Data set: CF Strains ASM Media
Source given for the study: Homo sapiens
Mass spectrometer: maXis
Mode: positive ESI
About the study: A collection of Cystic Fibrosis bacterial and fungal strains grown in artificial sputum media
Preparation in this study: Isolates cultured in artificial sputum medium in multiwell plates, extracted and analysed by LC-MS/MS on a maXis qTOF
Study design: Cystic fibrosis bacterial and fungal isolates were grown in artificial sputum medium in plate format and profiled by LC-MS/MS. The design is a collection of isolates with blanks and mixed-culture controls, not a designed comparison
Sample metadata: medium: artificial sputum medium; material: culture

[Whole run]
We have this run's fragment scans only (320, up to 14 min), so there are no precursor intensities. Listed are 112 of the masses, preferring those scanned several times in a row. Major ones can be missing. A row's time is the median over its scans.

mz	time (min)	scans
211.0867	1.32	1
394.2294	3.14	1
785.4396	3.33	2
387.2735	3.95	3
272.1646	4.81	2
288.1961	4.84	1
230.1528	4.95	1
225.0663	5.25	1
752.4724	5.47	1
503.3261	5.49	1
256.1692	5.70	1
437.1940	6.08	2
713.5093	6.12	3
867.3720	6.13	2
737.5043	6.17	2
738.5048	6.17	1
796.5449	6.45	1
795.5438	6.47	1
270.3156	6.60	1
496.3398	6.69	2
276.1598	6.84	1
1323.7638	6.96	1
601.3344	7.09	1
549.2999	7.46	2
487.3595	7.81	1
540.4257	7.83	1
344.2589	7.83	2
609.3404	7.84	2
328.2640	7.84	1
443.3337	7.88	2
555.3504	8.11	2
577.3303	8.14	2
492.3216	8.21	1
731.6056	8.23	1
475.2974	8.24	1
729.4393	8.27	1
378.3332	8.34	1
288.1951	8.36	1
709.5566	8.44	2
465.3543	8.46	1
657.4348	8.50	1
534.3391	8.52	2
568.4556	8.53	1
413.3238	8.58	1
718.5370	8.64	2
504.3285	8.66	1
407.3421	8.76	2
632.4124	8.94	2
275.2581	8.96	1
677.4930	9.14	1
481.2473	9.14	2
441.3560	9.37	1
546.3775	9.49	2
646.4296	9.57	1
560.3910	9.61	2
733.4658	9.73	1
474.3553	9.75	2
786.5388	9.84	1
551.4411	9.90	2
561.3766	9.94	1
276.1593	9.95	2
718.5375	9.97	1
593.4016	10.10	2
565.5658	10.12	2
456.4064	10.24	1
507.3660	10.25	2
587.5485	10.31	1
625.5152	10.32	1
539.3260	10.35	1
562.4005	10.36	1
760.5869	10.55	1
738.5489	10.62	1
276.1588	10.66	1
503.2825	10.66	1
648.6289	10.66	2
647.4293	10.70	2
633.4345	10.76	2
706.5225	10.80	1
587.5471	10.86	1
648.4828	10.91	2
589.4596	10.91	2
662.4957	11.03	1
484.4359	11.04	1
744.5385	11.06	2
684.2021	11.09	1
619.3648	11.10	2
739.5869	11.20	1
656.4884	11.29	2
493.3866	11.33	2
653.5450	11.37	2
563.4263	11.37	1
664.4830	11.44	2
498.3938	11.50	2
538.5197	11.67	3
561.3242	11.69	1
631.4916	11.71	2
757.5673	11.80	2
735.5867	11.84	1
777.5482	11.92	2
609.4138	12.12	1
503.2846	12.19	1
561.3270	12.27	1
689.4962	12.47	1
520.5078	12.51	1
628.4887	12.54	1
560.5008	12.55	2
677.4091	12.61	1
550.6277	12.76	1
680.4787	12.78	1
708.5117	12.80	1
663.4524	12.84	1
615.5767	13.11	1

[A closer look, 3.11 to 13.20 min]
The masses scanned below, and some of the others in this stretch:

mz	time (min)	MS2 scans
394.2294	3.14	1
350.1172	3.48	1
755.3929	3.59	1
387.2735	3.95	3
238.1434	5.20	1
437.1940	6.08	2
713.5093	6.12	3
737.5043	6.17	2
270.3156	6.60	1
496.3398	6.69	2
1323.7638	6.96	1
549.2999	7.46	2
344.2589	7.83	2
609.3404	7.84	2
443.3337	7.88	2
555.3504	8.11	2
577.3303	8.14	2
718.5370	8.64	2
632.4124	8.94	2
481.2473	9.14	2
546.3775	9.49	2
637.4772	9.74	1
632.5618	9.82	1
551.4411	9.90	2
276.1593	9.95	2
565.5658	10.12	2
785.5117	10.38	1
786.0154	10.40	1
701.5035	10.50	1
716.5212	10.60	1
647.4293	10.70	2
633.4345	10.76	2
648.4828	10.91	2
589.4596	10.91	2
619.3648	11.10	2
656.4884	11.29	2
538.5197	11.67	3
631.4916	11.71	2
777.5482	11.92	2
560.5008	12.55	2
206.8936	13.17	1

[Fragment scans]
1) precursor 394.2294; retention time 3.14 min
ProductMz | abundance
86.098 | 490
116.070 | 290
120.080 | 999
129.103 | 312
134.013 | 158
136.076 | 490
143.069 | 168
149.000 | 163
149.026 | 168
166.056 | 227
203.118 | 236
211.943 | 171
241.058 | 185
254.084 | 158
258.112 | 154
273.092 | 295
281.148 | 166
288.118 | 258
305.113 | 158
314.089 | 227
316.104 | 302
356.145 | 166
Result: Fragments with one fitting formula: 129.103 C6H13N2O+, 116.070 C5H10NO2+. No formula scored well. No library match.

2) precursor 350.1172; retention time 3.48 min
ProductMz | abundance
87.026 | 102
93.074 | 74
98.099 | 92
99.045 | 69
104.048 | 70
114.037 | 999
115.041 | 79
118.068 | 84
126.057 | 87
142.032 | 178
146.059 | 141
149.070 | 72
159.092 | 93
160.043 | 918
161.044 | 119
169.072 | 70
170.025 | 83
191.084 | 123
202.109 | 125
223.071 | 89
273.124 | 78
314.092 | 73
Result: Assigned product ions: 160.043 C6H10NO2S+, 114.037 C5H8NS+. Ion C16H20N3O4S+, likely [M+H]+ of C16H19N3O4S; structure open.

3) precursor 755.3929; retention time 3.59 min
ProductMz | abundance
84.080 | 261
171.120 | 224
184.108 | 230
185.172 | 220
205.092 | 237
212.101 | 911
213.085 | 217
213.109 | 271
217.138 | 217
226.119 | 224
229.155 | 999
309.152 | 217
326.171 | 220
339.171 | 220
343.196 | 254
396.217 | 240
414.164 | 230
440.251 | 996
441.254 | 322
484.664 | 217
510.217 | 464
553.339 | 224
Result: Fragments with one fitting formula: 84.080 C5H10N+. No formula scored well. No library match.

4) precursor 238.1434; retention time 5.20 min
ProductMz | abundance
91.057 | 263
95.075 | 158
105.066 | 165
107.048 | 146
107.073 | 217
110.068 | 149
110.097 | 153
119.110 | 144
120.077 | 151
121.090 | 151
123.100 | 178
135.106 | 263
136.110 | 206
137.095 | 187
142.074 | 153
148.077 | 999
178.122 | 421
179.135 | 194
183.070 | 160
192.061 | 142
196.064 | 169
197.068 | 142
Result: Mass differences fit C2H4O2 to 178.122. Assigned product ions: 178.122 C11H16NO+, 148.077 C9H10NO+, 137.095 C9H13O+. Ion formula probably C13H20NO3+. Some main peaks are unassigned, so the spectrum may be mixed.

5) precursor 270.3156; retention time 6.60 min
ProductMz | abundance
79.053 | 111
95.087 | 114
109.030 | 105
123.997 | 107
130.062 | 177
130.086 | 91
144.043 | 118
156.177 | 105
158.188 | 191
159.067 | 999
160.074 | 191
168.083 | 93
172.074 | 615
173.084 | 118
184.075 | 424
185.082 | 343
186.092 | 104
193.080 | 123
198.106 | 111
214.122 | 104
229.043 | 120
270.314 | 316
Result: No formula scored well. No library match.

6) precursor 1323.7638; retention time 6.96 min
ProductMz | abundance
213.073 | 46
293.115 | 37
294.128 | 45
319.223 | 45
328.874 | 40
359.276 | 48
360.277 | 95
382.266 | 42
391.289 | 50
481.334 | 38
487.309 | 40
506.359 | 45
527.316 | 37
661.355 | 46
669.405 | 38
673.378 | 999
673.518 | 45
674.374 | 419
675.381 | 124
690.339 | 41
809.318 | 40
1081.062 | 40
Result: Ion formula probably C64H116NaO26+. This ion alone may not settle the call. Some main peaks are unassigned, so the spectrum may be mixed.

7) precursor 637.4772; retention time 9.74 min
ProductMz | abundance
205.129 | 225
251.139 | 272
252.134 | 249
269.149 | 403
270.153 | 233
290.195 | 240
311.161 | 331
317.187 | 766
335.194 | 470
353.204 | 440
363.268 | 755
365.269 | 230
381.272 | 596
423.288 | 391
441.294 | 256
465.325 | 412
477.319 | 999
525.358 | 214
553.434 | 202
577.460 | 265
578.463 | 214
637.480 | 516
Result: Ion formula probably C36H65N2O7+. This ion alone may not settle the call.

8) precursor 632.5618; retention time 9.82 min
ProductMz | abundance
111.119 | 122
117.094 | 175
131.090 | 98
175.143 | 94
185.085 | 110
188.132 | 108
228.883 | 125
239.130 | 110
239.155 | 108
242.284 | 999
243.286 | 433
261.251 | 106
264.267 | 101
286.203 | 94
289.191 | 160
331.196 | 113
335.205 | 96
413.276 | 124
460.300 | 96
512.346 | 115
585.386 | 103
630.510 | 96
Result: Fragments: 286.203 C15H28NO4+, 264.267 C18H34N+, 242.284 C16H36N+. Ion formula probably C40H74NO4+. Some main peaks are unassigned, so the spectrum may be mixed.

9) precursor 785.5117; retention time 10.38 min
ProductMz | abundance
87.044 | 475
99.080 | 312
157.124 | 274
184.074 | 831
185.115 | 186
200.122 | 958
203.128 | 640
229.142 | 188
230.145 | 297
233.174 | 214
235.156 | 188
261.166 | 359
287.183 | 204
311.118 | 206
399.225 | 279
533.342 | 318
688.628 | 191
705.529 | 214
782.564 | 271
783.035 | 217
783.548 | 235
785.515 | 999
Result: Fragments with one fitting formula: 87.044 C4H7O2+. No formula scored well. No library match.

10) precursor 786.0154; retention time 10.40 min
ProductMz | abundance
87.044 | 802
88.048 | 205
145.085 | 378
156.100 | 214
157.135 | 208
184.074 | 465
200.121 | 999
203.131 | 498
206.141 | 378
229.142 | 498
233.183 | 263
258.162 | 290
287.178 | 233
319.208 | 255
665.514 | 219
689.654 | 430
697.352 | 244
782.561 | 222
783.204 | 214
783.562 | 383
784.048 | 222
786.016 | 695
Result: Fragments with one fitting formula: 157.135 C8H17N2O+, 87.044 C4H7O2+. No formula scored well. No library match.

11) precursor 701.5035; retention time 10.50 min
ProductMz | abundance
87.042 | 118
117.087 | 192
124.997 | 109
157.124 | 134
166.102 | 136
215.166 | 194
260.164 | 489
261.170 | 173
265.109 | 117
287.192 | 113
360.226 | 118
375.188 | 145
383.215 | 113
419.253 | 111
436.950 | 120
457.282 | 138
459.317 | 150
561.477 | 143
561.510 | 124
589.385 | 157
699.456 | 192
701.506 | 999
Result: Fragments with one fitting formula: 157.124 C9H17O2+. No formula scored well. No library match.

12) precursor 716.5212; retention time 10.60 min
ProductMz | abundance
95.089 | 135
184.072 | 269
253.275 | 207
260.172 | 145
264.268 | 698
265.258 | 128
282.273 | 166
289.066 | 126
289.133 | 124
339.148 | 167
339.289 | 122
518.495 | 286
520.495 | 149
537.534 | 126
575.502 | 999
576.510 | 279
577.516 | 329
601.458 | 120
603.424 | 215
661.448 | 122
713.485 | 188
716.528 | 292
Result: Mass differences fit C2H8NO4P to 575.502. Peaks explained: 577.516 C37H69O4+, 575.502 C37H67O4+, 518.495 C34H64NO2+, 264.268 C18H34N+. Ion formula probably C39H75NO8P+.

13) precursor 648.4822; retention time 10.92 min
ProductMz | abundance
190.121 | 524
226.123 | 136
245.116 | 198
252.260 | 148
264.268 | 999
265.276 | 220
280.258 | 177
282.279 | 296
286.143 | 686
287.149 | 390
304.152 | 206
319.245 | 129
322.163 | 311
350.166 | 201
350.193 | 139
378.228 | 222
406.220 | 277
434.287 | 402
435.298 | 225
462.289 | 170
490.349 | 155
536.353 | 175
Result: Candidate ion formulas, none certain: C38H66NO7+, score 0.49. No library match.

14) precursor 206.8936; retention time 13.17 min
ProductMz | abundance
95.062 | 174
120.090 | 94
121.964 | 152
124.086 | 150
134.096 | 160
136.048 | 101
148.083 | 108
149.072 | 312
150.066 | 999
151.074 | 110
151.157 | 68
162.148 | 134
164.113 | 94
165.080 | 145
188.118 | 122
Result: No formula scored well. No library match.

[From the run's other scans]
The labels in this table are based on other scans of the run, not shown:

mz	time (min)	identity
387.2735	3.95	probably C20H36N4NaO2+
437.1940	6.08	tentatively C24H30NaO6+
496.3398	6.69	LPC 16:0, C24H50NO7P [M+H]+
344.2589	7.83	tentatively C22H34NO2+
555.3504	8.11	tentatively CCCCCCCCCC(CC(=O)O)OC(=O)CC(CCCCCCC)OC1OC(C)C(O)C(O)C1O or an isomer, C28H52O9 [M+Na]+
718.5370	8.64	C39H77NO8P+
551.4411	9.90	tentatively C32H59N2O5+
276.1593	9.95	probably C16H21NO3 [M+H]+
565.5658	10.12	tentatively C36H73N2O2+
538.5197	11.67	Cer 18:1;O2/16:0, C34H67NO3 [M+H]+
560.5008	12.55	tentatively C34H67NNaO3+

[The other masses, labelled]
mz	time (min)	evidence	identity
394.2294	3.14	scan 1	not assigned
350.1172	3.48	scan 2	probably C16H19N3O4S [M+H]+
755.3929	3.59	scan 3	not assigned
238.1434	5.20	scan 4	tentatively C13H20NO3+ (the spectrum may be mixed)
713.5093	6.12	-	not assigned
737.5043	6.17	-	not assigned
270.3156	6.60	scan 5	not assigned
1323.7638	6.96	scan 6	tentatively C64H116NaO26+ (the spectrum may be mixed)
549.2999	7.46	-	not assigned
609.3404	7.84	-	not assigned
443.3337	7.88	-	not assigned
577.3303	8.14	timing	probably [M+2Na-H]+ of the molecule that gives 555.3504 (C28H52O9)
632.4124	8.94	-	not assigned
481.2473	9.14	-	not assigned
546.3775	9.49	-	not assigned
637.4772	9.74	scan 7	tentatively C36H65N2O7+
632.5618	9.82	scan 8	tentatively C40H74NO4+ (the spectrum may be mixed)
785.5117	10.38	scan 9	not assigned
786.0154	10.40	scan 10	not assigned
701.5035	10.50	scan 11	not assigned
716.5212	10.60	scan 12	tentatively C39H75NO8P+
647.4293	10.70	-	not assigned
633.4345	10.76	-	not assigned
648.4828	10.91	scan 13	not assigned
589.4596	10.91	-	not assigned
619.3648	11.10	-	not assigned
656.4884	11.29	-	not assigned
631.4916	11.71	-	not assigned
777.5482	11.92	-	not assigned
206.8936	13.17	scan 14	not assigned

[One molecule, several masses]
- At 8.11 min, 2 masses probably come from one molecule, tentatively CCCCCCCCCC(CC(=O)O)OC(=O)CC(CCCCCCC)OC1OC(C)C(O)C(O)C1O or an isomer (C28H52O9): 555.3504 [M+Na]+ and 577.3303 [M+2Na-H]+.